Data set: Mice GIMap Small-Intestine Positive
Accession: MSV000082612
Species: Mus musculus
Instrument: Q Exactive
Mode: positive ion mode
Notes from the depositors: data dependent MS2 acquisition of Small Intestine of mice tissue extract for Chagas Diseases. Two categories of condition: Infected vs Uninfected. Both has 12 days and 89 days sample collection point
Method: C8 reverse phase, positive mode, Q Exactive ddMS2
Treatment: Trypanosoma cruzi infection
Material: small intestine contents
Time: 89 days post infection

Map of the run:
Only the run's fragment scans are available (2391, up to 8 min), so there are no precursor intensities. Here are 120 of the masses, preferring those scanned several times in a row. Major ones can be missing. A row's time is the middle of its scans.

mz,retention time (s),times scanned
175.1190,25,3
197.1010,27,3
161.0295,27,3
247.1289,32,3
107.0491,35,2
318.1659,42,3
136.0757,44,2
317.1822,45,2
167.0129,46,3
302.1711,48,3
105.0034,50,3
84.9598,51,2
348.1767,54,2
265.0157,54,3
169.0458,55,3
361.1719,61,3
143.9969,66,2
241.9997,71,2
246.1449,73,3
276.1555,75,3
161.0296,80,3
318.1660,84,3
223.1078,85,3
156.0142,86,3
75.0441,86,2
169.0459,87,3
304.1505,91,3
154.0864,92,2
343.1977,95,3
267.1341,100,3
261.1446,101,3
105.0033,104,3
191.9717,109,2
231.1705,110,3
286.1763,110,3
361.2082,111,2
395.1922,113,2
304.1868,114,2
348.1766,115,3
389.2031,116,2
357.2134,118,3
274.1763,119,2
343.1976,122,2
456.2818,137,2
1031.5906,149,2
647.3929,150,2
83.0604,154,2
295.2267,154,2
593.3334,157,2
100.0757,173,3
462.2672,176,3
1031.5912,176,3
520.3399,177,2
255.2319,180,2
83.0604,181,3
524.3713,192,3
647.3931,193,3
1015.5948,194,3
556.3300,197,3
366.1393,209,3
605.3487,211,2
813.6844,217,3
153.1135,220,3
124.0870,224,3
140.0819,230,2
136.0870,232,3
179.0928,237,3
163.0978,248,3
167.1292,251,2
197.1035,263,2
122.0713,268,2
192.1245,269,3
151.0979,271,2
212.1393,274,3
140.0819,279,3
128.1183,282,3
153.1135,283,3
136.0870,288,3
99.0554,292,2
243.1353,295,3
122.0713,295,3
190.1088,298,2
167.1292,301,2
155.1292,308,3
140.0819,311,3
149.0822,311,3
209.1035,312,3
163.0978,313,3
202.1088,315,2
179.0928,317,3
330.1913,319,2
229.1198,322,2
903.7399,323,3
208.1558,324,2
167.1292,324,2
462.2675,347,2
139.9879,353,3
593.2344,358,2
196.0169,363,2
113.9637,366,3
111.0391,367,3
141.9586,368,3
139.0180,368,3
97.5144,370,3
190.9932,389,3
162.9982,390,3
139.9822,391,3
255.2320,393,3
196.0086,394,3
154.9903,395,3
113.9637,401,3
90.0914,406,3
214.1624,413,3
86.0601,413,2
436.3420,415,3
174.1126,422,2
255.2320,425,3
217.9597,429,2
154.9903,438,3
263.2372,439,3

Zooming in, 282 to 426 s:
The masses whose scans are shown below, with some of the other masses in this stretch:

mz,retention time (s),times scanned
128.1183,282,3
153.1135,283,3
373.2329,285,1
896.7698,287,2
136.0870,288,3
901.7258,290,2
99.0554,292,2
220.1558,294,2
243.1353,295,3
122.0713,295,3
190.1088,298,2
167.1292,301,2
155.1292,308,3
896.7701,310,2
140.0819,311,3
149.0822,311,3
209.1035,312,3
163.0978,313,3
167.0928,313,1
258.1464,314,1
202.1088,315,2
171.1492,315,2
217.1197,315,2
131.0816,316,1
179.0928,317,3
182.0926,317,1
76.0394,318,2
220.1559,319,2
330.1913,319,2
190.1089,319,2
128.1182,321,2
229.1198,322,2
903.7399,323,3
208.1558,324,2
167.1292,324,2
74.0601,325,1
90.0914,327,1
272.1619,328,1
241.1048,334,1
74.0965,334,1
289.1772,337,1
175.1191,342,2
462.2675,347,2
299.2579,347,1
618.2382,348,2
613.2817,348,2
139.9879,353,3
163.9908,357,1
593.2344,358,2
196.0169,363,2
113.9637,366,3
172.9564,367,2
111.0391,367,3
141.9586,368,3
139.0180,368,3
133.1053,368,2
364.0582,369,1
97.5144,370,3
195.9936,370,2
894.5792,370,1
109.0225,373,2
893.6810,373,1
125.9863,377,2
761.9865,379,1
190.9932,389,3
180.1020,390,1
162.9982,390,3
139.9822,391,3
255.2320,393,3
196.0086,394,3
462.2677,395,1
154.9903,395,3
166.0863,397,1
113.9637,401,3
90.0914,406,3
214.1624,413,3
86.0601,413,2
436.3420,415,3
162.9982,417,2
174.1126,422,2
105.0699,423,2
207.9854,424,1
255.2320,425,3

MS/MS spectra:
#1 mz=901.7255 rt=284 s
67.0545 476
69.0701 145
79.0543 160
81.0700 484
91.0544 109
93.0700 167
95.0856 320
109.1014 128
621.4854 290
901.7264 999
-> Tentative composition C57H98NaO6+.
Annotated peaks: 67.0545 = C5H7+ | 69.0701 = C5H9+ | 79.0543 = C6H7+ | 81.0700 = C6H9+ | 91.0544 = C7H7+ | 93.0700 = C7H9+ | 95.0856 = C7H11+ | 109.1014 = C8H13+ | 621.4854 = C39H66NaO4+ | 901.7264 = C57H98NaO6+ (precursor)

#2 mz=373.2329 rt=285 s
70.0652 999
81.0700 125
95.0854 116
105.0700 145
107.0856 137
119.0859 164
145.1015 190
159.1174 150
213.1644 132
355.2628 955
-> Low-mass fragments fit 159.1174 C12H15+, 145.1015 C11H13+, 119.0859 C9H11+, 107.0856 C8H11+, 105.0700 C8H9+, 95.0854 C7H11+, 81.0700 C6H9+, 70.0652 C4H8N+. Often a marker: 70.0652 (proline immonium); isomers are possible.

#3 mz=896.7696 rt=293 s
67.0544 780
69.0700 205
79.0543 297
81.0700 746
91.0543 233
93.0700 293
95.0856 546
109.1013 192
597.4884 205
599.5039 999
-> Level 3: TG 54:6 | C57H98O6 | [M+NH4]+.
Annotated peaks: 67.0544 = C5H7+ | 69.0700 = C5H9+ | 79.0543 = C6H7+ | 81.0700 = C6H9+ | 91.0543 = C7H7+ | 93.0700 = C7H9+ | 95.0856 = C7H11+ | 109.1013 = C8H13+ | 597.4884 = C39H65O4+ | 599.5039 = C39H67O4+

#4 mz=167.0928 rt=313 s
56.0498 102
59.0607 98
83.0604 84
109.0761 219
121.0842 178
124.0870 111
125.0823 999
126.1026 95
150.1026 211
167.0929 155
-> Ion C7H11N4O+, likely [M+H]+ of C7H10N4O; structure open.
Annotated peaks: 56.0498 = C3H6N+ | 59.0607 = C2H7N2+ | 83.0604 = C4H7N2+ (C3H4N2O lost) | 109.0761 = C6H9N2+ (CH2N2O lost) | 124.0870 = C6H10N3+ (HNCO lost) | 125.0823 = C5H9N4+ (C2H2O lost) | 167.0929 = C7H11N4O+ (precursor)
Chance of each structure for C7H10N4O [M+H]+: 9% CC(=O)Nc1nc(C)nc(C)n1 (in silico) | 5% CC(=O)Nc1nnc(C)c(C)n1 (in silico) | 4% N-(4-amino-2-methylpyrimidin-5-yl)acetamide, CC(=O)Nc1cnc(C)nc1N | 82% other

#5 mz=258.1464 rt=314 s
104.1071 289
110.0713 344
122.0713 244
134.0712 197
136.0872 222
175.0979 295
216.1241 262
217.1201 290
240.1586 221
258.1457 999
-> Tentative composition C12H16N7+. This ion alone may not settle the call.
Annotated peaks: 110.0713 = C5H8N3+ | 122.0713 = C6H8N3+ | 134.0712 = C7H8N3+ | 136.0872 = C7H10N3+ | 175.0979 = C9H11N4+ (C3H5N3 lost) | 216.1241 = C11H14N5+ (CH2N2 lost) | 217.1201 = C10H13N6+ (C2H3N lost) | 258.1457 = C12H16N7+ (precursor)

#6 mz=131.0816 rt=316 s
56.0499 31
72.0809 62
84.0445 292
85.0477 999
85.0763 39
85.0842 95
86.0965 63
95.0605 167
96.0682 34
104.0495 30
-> Ion C5H11N2O2+, likely [M+H]+ of C5H10N2O2; structure open. Some main peaks are unassigned, so the spectrum may be mixed.

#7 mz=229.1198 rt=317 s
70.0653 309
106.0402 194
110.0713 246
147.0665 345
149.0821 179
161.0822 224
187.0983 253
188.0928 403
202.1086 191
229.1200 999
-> Tentative composition C11H13N6+.
Annotated peaks: 70.0653 = C4H8N+ | 106.0402 = C5H4N3+ | 110.0713 = C5H8N3+ | 147.0665 = C7H7N4+ (C4H6N2 lost) | 149.0821 = C7H9N4+ (C4H4N2 lost) | 161.0822 = C8H9N4+ (C3H4N2 lost) | 187.0983 = C10H11N4+ (CH2N2 lost) | 188.0928 = C9H10N5+ (C2H3N lost) | 202.1086 = C10H12N5+ (HCN lost) | 229.1200 = C11H13N6+ (precursor)

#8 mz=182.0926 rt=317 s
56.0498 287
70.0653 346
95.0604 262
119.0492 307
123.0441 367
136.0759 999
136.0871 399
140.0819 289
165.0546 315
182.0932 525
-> Tentative composition C8H12N3O2+.
Annotated peaks: 56.0498 = C3H6N+ | 70.0653 = C4H8N+ | 95.0604 = C5H7N2+ (C3H5NO2 lost) | 123.0441 = C7H7O2+ (CH5N3 lost) | 136.0871 = C7H10N3+ (CH2O2 lost) | 140.0819 = C6H10N3O+ (C2H2O lost) | 182.0932 = C8H12N3O2+ (precursor)
Chance of each structure for C8H11N3O2 [M+H]+: 13% CC(=O)C(=O)NCCc1cnc[nH]1 (in silico) | 3% 2-(ethenylamino)-3-(1H-imidazol-5-yl)propanoic acid, C=CNC(Cc1cnc[nH]1)C(=O)O | 84% other

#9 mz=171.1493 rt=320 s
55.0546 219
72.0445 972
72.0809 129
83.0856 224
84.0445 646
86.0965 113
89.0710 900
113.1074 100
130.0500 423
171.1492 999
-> Tentative composition C9H19N2O+.
Annotated peaks: 55.0546 = C4H7+ | 72.0445 = C3H6NO+ (C6H13N lost) | 72.0809 = C4H10N+ (C5H9NO lost) | 83.0856 = C6H11+ (C3H8N2O lost) | 84.0445 = C4H6NO+ (C5H13N lost) | 86.0965 = C5H12N+ (C4H7NO lost) | 89.0710 = C3H9N2O+ (C6H10 lost) | 113.1074 = C6H13N2+ (C3H6O lost) | 171.1492 = C9H19N2O+ (precursor)

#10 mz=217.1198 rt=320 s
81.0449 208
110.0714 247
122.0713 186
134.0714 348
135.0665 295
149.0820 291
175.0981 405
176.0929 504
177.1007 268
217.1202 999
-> Tentative composition C10H13N6+.
Annotated peaks: 81.0449 = C4H5N2+ | 110.0714 = C5H8N3+ | 122.0713 = C6H8N3+ (C4H5N3 lost) | 134.0714 = C7H8N3+ (C3H5N3 lost) | 135.0665 = C6H7N4+ (C4H6N2 lost) | 149.0820 = C7H9N4+ (C3H4N2 lost) | 175.0981 = C9H11N4+ (CH2N2 lost) | 176.0929 = C8H10N5+ (C2H3N lost) | 177.1007 = C8H11N5+• | 217.1202 = C10H13N6+ (precursor)

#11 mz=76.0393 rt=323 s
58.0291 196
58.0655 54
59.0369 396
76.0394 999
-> Ion C2H6NO2+, likely [M+H]+ of C2H5NO2; structure open.
Annotated peaks: 58.0291 = C2H4NO+ (H2O lost) | 76.0394 = C2H6NO2+ (precursor)
Chance of each structure for C2H5NO2 [M+H]+: 22% aci-nitroethane, CC=[N+]([O-])O | 11% Acetohydroxamic acid, CC(=O)NO | 4% N-hydroxy-N-methylformamide, CN(O)C=O | 3% N-methoxymethanimine oxide, C=[N+]([O-])OC | 60% other

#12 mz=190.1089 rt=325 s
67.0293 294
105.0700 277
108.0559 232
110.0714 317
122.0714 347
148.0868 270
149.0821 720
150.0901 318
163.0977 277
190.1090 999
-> Ion formula C9H12N5+; adduct and structure open. This scan alone may not settle the call.
Annotated peaks: 67.0293 = C3H3N2+ | 108.0559 = C5H6N3+ (C4H6N2 lost) | 110.0714 = C5H8N3+ (C4H4N2 lost) | 122.0714 = C6H8N3+ (C3H4N2 lost) | 148.0868 = C8H10N3+ (CH2N2 lost) | 149.0821 = C7H9N4+ (C2H3N lost) | 150.0901 = C7H10N4+• | 163.0977 = C8H11N4+ (HCN lost) | 190.1090 = C9H12N5+ (precursor)

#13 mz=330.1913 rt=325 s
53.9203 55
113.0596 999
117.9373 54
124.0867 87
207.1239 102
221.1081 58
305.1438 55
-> Candidate ion formulas, none certain: C16H28NO6+ 0.34. Low-mass fragments fit 124.0867 C6H10N3+, 113.0596 C6H9O2+.

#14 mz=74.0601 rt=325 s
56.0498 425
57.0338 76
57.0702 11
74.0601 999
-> Tentatively Aminoacetone, CC(=O)CN (C3H7NO, [M+H]+).
Annotated peaks: 56.0498 = C3H6N+ (H2O lost) | 57.0338 = C3H5O+ (NH3 lost) | 74.0601 = C3H8NO+ (precursor)
Chance of each structure for C3H7NO [M+H]+: 52% Aminoacetone, CC(=O)CN | 48% other

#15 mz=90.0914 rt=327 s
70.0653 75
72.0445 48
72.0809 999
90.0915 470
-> [M+H]+ of C4H11NO; a weak lead is Dimethylethanolamine, CN(C)CCO or something close to it. Likely class: Organonitrogen compounds.
Annotated peaks: 72.0809 = C4H10N+ (H2O lost) | 90.0915 = C4H12NO+ (precursor)
Chance of each structure for C4H11NO [M+H]+: 47% Dimethylethanolamine, CN(C)CCO | 53% other

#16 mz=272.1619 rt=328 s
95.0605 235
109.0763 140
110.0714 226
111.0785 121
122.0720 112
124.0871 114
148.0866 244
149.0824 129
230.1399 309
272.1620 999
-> Tentative composition C13H18N7+.
Annotated peaks: 95.0605 = C5H7N2+ | 109.0763 = C6H9N2+ | 110.0714 = C5H8N3+ | 122.0720 = C6H8N3+ | 124.0871 = C6H10N3+ | 148.0866 = C8H10N3+ | 149.0824 = C7H9N4+ | 230.1399 = C12H16N5+ (CH2N2 lost) | 272.1620 = C13H18N7+ (precursor)

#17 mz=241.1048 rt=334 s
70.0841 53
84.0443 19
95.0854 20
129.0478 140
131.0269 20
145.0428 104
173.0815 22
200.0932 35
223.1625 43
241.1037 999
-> Low-mass fragments fit 95.0854 C7H11+, 84.0443 C4H6NO+.

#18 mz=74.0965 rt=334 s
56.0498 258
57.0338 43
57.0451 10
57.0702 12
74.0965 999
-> Tentative composition C4H12N+.

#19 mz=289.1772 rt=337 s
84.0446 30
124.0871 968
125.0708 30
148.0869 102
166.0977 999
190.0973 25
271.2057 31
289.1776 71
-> Ion C14H21N6O+, likely [M+H]+ of C14H20N6O; structure open. This scan alone may not settle the call.
Annotated peaks: 124.0871 = C6H10N3+ | 148.0869 = C8H10N3+ | 166.0977 = C8H12N3O+ | 289.1776 = C14H21N6O+ (precursor)

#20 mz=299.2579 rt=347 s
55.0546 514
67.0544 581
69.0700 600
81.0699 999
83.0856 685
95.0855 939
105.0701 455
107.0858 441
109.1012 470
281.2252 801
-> Low-mass fragments fit 109.1012 C8H13+, 95.0855 C7H11+, 83.0856 C6H11+, 81.0699 C6H9+, 69.0700 C5H9+, 67.0544 C5H7+, 55.0546 C4H7+.

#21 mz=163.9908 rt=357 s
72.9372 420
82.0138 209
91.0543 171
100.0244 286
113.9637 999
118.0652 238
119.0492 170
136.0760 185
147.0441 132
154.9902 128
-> Reads as iron adduct ion (FeC5H6N3+).

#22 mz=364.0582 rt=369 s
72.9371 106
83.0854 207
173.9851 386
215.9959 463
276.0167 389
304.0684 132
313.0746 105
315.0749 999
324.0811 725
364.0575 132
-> Low-mass fragments fit 83.0854 C6H11+.

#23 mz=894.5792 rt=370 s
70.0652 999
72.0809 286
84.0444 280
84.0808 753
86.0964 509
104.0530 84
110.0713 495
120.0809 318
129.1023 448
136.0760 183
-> Low-mass fragments fit 136.0760 C8H10NO+, 129.1023 C6H13N2O+, 120.0809 C8H10N+, 110.0713 C5H8N3+, 86.0964 C5H12N+, 84.0808 C5H10N+, 84.0444 C4H6NO+, 72.0809 C4H10N+, 70.0652 C4H8N+. Often a marker: 136.0760 (tyrosine immonium), 120.0809 (phenylalanine immonium), 110.0713 (histidine immonium); isomers are possible.

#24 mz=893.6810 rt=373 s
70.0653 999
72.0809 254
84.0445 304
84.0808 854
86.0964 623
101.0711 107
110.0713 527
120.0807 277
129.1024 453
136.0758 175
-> Low-mass fragments fit 136.0758 C8H10NO+, 129.1024 C6H13N2O+, 120.0807 C8H10N+, 110.0713 C5H8N3+, 101.0711 C4H9N2O+, 86.0964 C5H12N+, 84.0808 C5H10N+, 84.0445 C4H6NO+, 72.0809 C4H10N+, 70.0653 C4H8N+. Often a marker: 136.0758 (tyrosine immonium), 120.0807 (phenylalanine immonium), 110.0713 (histidine immonium); isomers are possible.

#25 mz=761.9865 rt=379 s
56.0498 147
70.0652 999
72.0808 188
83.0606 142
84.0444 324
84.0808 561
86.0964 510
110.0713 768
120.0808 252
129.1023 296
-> Low-mass fragments fit 129.1023 C6H13N2O+, 120.0808 C8H10N+, 110.0713 C5H8N3+, 86.0964 C5H12N+, 84.0808 C5H10N+, 84.0444 C4H6NO+, 83.0606 C4H7N2+, 72.0808 C4H10N+, 70.0652 C4H8N+, 56.0498 C3H6N+. Often a marker: 120.0808 (phenylalanine immonium), 110.0713 (histidine immonium), 86.0964 (leucine or isoleucine immonium); isomers are possible.

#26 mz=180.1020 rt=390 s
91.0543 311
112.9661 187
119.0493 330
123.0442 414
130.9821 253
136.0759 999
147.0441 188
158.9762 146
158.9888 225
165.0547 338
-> Ion formula C10H14NO2+; adduct and structure open. This scan alone may not settle the call.
Annotated peaks: 91.0543 = C7H7+ (C3H7NO2 lost) | 119.0493 = C8H7O+ (C2H7NO lost) | 123.0442 = C7H7O2+ (C3H7N lost) | 136.0759 = C8H10NO+ (C2H4O lost)

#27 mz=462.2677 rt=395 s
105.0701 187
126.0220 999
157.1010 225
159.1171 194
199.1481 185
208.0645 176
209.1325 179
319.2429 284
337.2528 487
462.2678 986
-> Tentative composition C26H40NO4S+.
Annotated peaks: 105.0701 = C8H9+ | 126.0220 = C2H8NO3S+ | 157.1010 = C12H13+ | 159.1171 = C12H15+ | 199.1481 = C15H19+ | 208.0645 = C7H14NO4S+ | 209.1325 = C16H17+ | 319.2429 = C24H31+ | 337.2528 = C24H33O+ | 462.2678 = C26H40NO4S+ (precursor)

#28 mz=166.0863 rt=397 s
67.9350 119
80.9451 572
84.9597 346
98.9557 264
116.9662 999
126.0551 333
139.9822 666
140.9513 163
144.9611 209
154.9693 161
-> Tentative composition C9H12NO2+. This scan alone may not settle the call. Some main peaks are unassigned, so the spectrum may be mixed.

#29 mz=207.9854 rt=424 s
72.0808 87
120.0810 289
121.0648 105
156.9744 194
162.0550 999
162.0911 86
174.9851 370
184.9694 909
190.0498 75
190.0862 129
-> No annotation.

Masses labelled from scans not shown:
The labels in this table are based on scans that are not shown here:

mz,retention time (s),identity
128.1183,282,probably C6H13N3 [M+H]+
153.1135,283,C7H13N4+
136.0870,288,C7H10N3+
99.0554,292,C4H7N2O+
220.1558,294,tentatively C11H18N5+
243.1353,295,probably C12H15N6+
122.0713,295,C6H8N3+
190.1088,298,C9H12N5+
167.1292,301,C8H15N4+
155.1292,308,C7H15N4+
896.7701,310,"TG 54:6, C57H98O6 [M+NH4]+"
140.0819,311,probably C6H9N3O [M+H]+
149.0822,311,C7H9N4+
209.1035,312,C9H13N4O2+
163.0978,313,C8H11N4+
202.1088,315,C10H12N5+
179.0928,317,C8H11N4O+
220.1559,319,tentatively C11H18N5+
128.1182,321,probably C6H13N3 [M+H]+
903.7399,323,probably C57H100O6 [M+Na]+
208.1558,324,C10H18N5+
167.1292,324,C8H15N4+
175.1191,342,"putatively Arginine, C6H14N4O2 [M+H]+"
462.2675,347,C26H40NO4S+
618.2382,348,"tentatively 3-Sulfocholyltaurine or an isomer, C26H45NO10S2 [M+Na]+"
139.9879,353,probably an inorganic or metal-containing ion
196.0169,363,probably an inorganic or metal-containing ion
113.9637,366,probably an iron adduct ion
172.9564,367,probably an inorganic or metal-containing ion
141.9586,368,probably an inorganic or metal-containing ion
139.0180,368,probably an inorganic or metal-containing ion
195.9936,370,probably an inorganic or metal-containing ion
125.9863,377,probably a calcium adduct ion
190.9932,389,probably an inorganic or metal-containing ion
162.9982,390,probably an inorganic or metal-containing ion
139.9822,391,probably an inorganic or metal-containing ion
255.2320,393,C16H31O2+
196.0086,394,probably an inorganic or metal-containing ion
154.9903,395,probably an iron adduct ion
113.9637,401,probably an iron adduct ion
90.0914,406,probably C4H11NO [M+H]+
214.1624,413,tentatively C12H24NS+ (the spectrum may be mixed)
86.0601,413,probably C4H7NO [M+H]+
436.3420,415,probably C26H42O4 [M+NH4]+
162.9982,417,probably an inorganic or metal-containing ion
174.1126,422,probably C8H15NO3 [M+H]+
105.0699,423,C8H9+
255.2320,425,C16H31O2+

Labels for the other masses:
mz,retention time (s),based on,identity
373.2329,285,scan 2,unknown
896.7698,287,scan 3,"TG 54:6, C57H98O6 [M+NH4]+"
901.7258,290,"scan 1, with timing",probably [M+Na]+ of the molecule that gives 896.7698 (TG 54:6)
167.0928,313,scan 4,probably C7H10N4O [M+H]+
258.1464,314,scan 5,tentatively C12H16N7+
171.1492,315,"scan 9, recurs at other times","tentatively C9H19N2O+ (perhaps background, or a peak's tail)"
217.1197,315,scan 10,tentatively C10H13N6+
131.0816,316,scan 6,probably C5H10N2O2 [M+H]+ (the spectrum may be mixed)
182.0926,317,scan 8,tentatively C8H12N3O2+
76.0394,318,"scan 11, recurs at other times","probably C2H5NO2 [M+H]+ (perhaps background, or a peak's tail)"
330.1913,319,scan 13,unknown
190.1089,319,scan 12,probably C9H12N5+
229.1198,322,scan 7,tentatively C11H13N6+
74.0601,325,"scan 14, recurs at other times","tentatively Aminoacetone, C3H7NO [M+H]+ (perhaps background, or a peak's tail)"
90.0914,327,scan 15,"tentatively Dimethylethanolamine or an isomer, C4H11NO [M+H]+"
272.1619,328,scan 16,tentatively C13H18N7+
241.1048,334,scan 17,unknown
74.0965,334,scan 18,tentatively C4H12N+
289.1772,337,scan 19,probably C14H20N6O [M+H]+
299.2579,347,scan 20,unknown
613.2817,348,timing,probably [M+NH4]+ of the molecule that gives 618.2382 (tentatively 3-Sulfocholyltaurine or an isomer)
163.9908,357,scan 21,probably an iron adduct ion
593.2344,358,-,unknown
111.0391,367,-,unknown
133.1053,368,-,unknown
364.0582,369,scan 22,unknown
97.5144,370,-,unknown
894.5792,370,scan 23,unknown
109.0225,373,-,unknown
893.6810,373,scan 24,unknown
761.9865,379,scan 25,unknown
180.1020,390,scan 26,probably C10H14NO2+
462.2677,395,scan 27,tentatively C26H40NO4S+
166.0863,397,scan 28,tentatively C9H12NO2+ (the spectrum may be mixed)
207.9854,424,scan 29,unknown

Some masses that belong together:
- At 287 s, 2 masses probably come from one molecule, TG 54:6 (C57H98O6): 896.7698 [M+NH4]+ and 901.7258 [M+Na]+.
- At 348 s, 2 masses probably come from one molecule, tentatively 3-Sulfocholyltaurine or an isomer (C26H45NO10S2): 618.2382 [M+Na]+ and 613.2817 [M+NH4]+.